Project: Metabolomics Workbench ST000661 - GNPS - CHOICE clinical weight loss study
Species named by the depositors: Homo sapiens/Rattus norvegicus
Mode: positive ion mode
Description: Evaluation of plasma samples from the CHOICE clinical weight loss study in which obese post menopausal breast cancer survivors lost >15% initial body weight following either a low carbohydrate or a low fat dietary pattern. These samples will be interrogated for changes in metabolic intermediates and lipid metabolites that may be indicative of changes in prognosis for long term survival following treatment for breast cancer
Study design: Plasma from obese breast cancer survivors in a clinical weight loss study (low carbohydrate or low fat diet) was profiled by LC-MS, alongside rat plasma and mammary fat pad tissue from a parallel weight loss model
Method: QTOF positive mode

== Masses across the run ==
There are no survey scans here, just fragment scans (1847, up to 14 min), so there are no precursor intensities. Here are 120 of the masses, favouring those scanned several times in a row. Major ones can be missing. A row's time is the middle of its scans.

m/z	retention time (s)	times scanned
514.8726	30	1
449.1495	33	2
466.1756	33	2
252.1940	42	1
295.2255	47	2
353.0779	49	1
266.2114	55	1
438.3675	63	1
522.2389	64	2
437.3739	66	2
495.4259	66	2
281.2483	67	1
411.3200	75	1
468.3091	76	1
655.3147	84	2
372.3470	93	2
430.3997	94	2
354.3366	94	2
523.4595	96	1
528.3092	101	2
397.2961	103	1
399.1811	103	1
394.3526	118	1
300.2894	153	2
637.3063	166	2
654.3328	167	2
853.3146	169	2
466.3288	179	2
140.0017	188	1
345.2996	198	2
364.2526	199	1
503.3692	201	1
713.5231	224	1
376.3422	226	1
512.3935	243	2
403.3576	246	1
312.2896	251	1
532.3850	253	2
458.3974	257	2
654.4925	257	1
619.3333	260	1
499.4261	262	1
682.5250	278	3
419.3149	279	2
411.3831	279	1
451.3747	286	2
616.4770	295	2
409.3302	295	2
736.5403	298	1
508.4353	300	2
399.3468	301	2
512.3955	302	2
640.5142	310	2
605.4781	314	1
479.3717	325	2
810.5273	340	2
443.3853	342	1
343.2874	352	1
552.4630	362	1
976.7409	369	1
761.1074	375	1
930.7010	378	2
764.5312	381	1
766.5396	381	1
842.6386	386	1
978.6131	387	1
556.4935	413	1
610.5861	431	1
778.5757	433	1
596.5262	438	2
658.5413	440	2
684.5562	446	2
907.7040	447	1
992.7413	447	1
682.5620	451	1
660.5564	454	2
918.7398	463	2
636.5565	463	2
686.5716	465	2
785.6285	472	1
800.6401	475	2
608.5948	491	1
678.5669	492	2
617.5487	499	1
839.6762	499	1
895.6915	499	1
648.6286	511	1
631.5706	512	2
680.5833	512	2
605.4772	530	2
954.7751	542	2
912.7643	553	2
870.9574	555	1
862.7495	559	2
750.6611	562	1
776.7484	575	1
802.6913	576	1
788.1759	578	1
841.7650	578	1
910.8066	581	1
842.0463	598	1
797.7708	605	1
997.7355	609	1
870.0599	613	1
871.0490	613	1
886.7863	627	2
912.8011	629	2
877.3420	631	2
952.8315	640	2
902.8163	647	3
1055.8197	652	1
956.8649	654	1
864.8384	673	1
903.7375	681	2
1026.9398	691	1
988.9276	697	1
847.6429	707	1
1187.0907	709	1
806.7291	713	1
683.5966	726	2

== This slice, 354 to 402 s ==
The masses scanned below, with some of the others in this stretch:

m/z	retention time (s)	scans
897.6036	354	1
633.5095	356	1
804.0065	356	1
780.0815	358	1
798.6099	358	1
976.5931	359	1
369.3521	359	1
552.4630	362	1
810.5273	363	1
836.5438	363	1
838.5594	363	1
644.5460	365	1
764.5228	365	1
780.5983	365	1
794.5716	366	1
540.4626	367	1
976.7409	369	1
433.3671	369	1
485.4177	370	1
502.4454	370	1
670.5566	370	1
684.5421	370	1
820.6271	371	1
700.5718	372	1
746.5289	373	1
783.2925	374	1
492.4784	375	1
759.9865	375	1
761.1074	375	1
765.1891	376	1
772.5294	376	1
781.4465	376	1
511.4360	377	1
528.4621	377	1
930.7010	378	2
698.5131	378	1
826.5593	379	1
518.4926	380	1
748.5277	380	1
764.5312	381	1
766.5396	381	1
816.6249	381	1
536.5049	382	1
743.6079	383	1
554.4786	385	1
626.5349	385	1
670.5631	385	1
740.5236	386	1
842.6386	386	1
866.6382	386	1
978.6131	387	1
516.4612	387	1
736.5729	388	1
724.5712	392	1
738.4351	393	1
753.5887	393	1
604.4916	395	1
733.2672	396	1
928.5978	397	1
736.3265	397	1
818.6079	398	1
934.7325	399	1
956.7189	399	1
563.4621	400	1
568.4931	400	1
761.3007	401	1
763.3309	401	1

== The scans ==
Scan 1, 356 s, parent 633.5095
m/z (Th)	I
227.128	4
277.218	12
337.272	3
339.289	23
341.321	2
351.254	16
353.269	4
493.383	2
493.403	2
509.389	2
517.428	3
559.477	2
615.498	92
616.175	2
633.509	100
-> Ion formula probably C39H69O6+.
Peaks:
  m/z 277.218 C18H29O2+
  m/z 339.289 C21H39O3+
  m/z 351.254 C21H35O4+
  m/z 353.269 C21H37O4+
  m/z 615.498 C39H67O5+ loss of H2O
  m/z 633.509 C39H69O6+ precursor

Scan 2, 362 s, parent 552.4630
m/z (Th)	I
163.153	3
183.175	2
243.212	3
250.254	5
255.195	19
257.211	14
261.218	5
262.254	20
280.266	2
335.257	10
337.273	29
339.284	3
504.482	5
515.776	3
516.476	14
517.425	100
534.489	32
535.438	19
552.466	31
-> Ion formula C33H62NO5+; adduct and structure open. (p = 0.99). Likely class: Glycerolipids.
Peaks:
  m/z 250.254 C17H32N+
  m/z 255.195 C15H27O3+
  m/z 257.211 C15H29O3+
  m/z 262.254 C18H32N+
  m/z 335.257 C21H35O3+
  m/z 337.273 C21H37O3+
  m/z 517.425 C33H57O4+ loss of H2O + NH3
  m/z 535.438 C33H59O5+ loss of NH3
  m/z 552.466 C33H62NO5+ precursor

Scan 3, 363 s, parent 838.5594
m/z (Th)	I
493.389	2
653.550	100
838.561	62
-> PS 40:5, C46H80NO10P, [M+H]+; phosphatidylserine by its class-specific fragments.

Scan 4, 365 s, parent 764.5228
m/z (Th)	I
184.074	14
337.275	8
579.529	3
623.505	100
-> Ion formula C43H75NO8P+; adduct and structure open. (p = 0.99). Likely class: Glycerophospholipids.
Peaks:
  m/z 184.074 C5H15NO4P+
  m/z 337.275 C21H37O3+
  m/z 623.505 C41H67O4+ loss of C2H8NO4P

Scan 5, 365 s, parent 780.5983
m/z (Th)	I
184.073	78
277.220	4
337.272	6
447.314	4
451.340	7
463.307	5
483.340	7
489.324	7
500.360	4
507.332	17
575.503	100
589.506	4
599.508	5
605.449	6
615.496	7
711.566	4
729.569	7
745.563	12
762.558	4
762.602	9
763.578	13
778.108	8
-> Losses from the precursor: NH3 to 763.578, H2O + NH3 to 745.563. Formula: undetermined. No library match.

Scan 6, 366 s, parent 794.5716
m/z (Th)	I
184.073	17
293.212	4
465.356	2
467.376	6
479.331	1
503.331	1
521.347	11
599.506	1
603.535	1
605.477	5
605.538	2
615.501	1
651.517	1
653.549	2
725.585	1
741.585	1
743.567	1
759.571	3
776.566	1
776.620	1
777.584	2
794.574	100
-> Ion formula C45H81NO8P+; adduct and structure open. (p = 0.96). Likely class: Glycerophospholipids.
Peaks:
  m/z 184.073 C5H15NO4P+
  m/z 293.212 C18H29O3+
  m/z 465.356 C28H49O5+
  m/z 467.376 C28H51O5+
  m/z 599.506 C39H67O4+ loss of C6H14NO4P
  m/z 603.535 C39H71O4+ loss of C6H10NO4P
  m/z 615.501 C39H67O5+ loss of C6H14NO3P
  m/z 776.566 C45H79NO7P+ loss of H2O
  m/z 794.574 C45H81NO8P+ precursor

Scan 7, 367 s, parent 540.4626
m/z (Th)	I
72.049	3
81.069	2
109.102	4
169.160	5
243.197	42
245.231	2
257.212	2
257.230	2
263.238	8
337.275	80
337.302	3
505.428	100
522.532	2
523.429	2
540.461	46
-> Level 3: DG 11:0_18:2 | C32H58O5 | [M+NH4]+.
Peaks:
  m/z 169.160 C11H21O+
  m/z 243.197 C14H27O3+
  m/z 263.238 C18H31O+
  m/z 337.275 C21H37O3+
  m/z 505.428 C32H57O4+ loss of H2O + NH3
  m/z 540.461 C32H62NO5+ precursor

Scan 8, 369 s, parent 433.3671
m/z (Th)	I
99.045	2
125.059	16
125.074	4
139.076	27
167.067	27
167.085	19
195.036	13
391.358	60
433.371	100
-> Ion formula probably C28H49O3+. (p = 0.62).
Peaks:
  m/z 125.059 C7H9O2+
  m/z 139.076 C8H11O2+
  m/z 167.085 C13H11+
  m/z 391.358 C26H47O2+ loss of C2H2O
  m/z 433.371 C28H49O3+ precursor
Ranked candidates for C28H48O3 [M+H]+:
  6% Cc1c(C)c2c(c(O)c1O)CCC(C)(CCCC(C)CCCC(C)CCCC(C)C)O2
  5% COc1cc2c(c(C)c1O)OC(C)(CCCC(C)CCCC(C)CCCC(C)C)CC2
  89% not listed

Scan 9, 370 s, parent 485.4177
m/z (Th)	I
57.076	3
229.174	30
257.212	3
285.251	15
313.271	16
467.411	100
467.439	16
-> Ion formula probably C29H57O5+. This ion alone may not settle the call. (p = 0.73).
Peaks:
  m/z 467.411 C29H55O4+ loss of H2O

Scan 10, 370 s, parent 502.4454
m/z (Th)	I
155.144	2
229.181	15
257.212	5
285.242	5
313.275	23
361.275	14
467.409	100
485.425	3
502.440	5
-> DG 26:0, C29H56O5, [M+NH4]+; diacylglycerol by its class-specific fragments.
Peaks:
  m/z 229.181 C13H25O3+
  m/z 257.212 C15H29O3+
  m/z 285.242 C17H33O3+
  m/z 313.275 C19H37O3+ loss of C10H23NO2
  m/z 467.409 C29H55O4+ loss of H2O + NH3

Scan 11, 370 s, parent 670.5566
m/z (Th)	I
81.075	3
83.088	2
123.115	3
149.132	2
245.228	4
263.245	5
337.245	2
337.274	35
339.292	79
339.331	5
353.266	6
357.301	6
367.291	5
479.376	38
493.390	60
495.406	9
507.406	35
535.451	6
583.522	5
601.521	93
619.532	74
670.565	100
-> Ion formula C39H76NO7+; adduct and structure open.

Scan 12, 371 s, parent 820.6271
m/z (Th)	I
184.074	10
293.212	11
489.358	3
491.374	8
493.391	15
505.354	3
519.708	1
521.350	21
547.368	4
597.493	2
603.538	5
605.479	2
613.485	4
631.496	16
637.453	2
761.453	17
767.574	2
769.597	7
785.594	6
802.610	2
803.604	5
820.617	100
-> Losses from the precursor: NH3 to 803.604, H2O + NH3 to 785.594. Formula: undetermined. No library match.

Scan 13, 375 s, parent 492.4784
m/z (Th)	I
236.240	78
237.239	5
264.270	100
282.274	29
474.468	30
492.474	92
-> Cer 32:1;O2, C32H63NO3, [M+H-H2O]+; ceramide by its class-specific fragments.
Peaks:
  m/z 264.270 C18H34N+
  m/z 474.468 C32H60NO+ loss of H2O
  m/z 492.474 C32H62NO2+ precursor

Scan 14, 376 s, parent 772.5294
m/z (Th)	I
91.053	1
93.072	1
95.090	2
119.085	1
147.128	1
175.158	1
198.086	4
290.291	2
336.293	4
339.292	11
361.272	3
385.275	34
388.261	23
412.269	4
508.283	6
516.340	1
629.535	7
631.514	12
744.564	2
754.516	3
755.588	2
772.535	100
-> Likely the lipid PE O-40:9 (C45H74NO7P, [M+H]+). (p = 0.70).
Peaks:
  m/z 361.272 C23H37O3+
  m/z 385.275 C25H37O3+
  m/z 388.261 C20H39NO4P+
  m/z 508.283 C27H43NO6P+
  m/z 631.514 C43H67O3+ loss of C2H8NO4P
  m/z 754.516 C45H73NO6P+ loss of H2O
  m/z 772.535 C45H75NO7P+ precursor

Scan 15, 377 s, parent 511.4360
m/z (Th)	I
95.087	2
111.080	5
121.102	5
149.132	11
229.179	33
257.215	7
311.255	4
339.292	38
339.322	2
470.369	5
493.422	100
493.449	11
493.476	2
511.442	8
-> Ion formula C31H59O5+; adduct and structure open. A better scan would help confirm this.

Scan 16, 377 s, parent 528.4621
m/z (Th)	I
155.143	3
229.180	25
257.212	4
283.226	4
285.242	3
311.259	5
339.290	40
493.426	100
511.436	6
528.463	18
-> DG 10:0_18:1, C31H58O5, [M+NH4]+; diacylglycerol by its class-specific fragments.
Peaks:
  m/z 229.180 C13H25O3+
  m/z 311.259 C19H35O3+
  m/z 339.290 C21H39O3+ loss of C10H23NO2
  m/z 493.426 C31H57O4+ loss of H2O + NH3
  m/z 511.436 C31H59O5+ loss of NH3
  m/z 528.463 C31H62NO5+ precursor

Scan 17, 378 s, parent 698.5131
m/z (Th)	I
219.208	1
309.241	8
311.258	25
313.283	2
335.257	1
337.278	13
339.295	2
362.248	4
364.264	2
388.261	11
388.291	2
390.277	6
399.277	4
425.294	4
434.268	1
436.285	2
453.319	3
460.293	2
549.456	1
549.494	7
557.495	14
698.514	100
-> Ion C39H73NO7P+, likely [M+H]+ of C39H72NO7P; structure open. (p = 0.92).
Peaks:
  m/z 309.241 C19H33O3+
  m/z 311.258 C19H35O3+
  m/z 335.257 C21H35O3+
  m/z 337.278 C24H35N+•
  m/z 388.261 C20H39NO4P+
  m/z 390.277 C20H41NO4P+
  m/z 434.268 C21H41NO6P+
  m/z 436.285 C21H43NO6P+
  m/z 549.494 C38H63NO+•
  m/z 557.495 C37H65O3+ loss of C2H8NO4P
  m/z 698.514 C39H73NO7P+ precursor

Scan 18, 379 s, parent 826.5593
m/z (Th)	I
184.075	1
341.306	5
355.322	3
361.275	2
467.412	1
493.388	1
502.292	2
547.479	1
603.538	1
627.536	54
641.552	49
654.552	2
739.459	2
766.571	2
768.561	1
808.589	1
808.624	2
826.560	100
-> phosphatidylserine; PS 39:4; C45H80NO10P; [M+H]+.
Peaks:
  m/z 341.306 C21H41O3+
  m/z 355.322 C22H43O3+
  m/z 627.536 C41H71O4+ loss of C4H10NO6P
  m/z 641.552 C42H73O4+ loss of C3H8NO6P
  m/z 739.459 C40H68O10P+ loss of C5H13N
  m/z 826.560 C45H81NO10P+ precursor

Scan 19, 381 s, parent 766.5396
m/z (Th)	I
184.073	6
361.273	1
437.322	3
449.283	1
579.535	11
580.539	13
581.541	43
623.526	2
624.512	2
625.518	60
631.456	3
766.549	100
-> Formula only (level 4): ion C43H77NO8P+; adduct uncertain.
Peaks:
  m/z 184.073 C5H15NO4P+
  m/z 437.322 C26H46O3P+
  m/z 579.535 C37H71O4+ loss of C6H6NO4P
  m/z 766.549 C43H77NO8P+ precursor

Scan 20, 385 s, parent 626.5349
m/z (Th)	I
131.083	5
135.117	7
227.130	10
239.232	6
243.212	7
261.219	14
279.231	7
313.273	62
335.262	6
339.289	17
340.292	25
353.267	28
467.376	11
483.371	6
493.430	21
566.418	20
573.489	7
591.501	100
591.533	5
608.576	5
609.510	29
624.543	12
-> Ion formula C37H72NO6+; adduct and structure open. (p = 0.99). Likely class: Glycerolipids.
Peaks:
  m/z 135.117 C10H15+
  m/z 227.130 C12H19O4+
  m/z 243.212 C18H27+
  m/z 313.273 C19H37O3+
  m/z 339.289 C21H39O3+
  m/z 467.376 C28H51O5+ loss of C9H21NO
  m/z 483.371 C28H51O6+ loss of C9H21N
  m/z 493.430 C34H55NO+•
  m/z 573.489 C37H65O4+ loss of 2 H2O + NH3
  m/z 591.501 C37H67O5+ loss of H2O + NH3
  m/z 609.510 C37H69O6+ loss of NH3

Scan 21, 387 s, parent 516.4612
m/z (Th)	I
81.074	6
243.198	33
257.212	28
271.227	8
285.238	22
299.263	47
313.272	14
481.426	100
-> Ion formula C30H62NO5+; adduct and structure open. (p = 1.00). Likely class: Glycerolipids.
Peaks:
  m/z 243.198 C17H25N+•
  m/z 257.212 C15H29O3+
  m/z 271.227 C16H31O3+
  m/z 481.426 C30H57O4+ loss of H2O + NH3

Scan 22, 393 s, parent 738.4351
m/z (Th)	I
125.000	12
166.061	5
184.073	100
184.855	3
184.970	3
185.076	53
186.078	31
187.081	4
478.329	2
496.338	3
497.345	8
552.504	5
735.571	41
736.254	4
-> A weak lead: PS 33:6, C39H64NO10P, [M+H]+.

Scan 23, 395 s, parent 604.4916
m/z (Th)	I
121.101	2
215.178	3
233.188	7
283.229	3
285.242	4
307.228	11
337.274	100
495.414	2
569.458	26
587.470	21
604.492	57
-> Lipid: DG 16:3_18:2 (C37H62O5, [M+NH4]+). Double-bond positions are not determined.
Peaks:
  m/z 307.228 C19H31O3+
  m/z 337.274 C21H37O3+
  m/z 569.458 C37H61O4+ loss of H2O + NH3
  m/z 587.470 C37H63O5+ loss of NH3
  m/z 604.492 C37H66NO5+ precursor

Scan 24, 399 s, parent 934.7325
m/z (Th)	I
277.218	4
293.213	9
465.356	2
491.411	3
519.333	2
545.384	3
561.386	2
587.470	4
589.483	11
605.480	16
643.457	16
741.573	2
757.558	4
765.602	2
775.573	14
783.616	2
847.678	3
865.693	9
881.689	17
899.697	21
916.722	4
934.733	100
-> Losses from the precursor: H2O to 916.722, H2O + NH3 to 899.697. Formula: undetermined. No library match.

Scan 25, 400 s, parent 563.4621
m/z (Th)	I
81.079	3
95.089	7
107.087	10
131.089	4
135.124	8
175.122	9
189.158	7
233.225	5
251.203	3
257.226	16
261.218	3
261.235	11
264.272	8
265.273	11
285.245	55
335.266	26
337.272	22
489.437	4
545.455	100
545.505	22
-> Losses from the precursor: H2O to 545.455. Candidate ion formulas, none certain: C30H63N2O7+, score 0.84. The first would be C30H62N2O7 as [M+H]+. If C30H63N2O7+: fragments: 545.455 C30H61N2O6+, 337.272 C16H37N2O5+, 285.245 C17H33O3+, 257.226 C19H29+, 107.087 C8H11+. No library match.

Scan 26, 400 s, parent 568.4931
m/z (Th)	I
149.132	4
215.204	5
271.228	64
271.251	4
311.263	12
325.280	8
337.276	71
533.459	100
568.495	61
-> [M+NH4]+ of DG 13:0_18:2, C34H62O5 (rule-based lipid annotation).
Peaks:
  m/z 149.132 C11H17+
  m/z 271.228 C16H31O3+
  m/z 311.263 C22H33N+•
  m/z 337.276 C21H37O3+
  m/z 533.459 C34H61O4+ loss of H2O + NH3
  m/z 568.495 C34H66NO5+ precursor

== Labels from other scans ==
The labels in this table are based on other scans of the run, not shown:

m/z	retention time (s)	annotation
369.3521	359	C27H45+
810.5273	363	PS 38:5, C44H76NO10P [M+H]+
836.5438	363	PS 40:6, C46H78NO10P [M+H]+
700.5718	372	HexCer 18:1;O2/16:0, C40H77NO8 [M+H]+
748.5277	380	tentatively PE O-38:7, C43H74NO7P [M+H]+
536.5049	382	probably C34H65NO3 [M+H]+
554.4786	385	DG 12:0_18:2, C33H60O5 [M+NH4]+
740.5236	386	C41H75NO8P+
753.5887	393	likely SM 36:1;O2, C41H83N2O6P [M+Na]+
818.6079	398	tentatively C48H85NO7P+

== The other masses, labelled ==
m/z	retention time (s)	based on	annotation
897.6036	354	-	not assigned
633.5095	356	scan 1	tentatively C39H69O6+
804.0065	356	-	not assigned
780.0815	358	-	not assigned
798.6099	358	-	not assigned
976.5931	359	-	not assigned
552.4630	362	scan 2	C33H62NO5+
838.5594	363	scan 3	PS 40:5, C46H80NO10P [M+H]+
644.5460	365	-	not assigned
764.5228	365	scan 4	C43H75NO8P+
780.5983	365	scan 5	not assigned
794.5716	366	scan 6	C45H81NO8P+
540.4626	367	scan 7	DG 11:0_18:2, C32H58O5 [M+NH4]+
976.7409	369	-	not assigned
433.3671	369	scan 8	tentatively C28H49O3+
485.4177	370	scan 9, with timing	probably [M+H]+ of the molecule that gives 502.4454 (DG 26:0)
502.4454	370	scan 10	DG 26:0, C29H56O5 [M+NH4]+
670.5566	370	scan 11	probably C39H76NO7+
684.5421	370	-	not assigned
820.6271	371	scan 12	not assigned
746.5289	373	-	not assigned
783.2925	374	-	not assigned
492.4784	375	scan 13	Cer 32:1;O2, C32H63NO3 [M+H-H2O]+
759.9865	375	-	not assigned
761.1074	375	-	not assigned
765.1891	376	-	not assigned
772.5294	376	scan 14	likely PE O-40:9, C45H74NO7P [M+H]+
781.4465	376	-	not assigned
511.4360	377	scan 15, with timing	probably [M+H]+ of the molecule that gives 528.4621 (DG 10:0_18:1)
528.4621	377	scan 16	DG 10:0_18:1, C31H58O5 [M+NH4]+
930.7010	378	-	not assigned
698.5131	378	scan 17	probably C39H72NO7P [M+H]+
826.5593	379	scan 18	PS 39:4, C45H80NO10P [M+H]+
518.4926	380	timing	probably [M+H-H2O]+ of the molecule that gives 536.5049 (C34H65NO3)
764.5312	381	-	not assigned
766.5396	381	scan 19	C43H77NO8P+
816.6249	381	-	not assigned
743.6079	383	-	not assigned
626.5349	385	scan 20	C37H72NO6+
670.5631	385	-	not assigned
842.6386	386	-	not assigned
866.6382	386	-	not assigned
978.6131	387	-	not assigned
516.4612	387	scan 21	C30H62NO5+
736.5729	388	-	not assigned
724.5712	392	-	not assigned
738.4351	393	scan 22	tentatively PS 33:6, C39H64NO10P [M+H]+
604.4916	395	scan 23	DG 16:3_18:2, C37H62O5 [M+NH4]+
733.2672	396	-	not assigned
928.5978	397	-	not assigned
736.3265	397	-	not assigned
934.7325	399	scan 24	not assigned
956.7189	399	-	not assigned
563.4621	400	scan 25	not assigned
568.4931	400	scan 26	DG 13:0_18:2, C34H62O5 [M+NH4]+
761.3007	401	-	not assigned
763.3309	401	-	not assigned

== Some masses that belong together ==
- At 370 s, 2 masses probably come from one molecule, DG 26:0 (C29H56O5): 502.4454 [M+NH4]+ and 485.4177 [M+H]+.
- At 377 s, 2 masses probably come from one molecule, DG 10:0_18:1 (C31H58O5): 528.4621 [M+NH4]+ and 511.4360 [M+H]+.
- At 382 s, 2 masses probably come from one molecule, C34H65NO3: 536.5049 [M+H]+ and 518.4926 [M+H-H2O]+.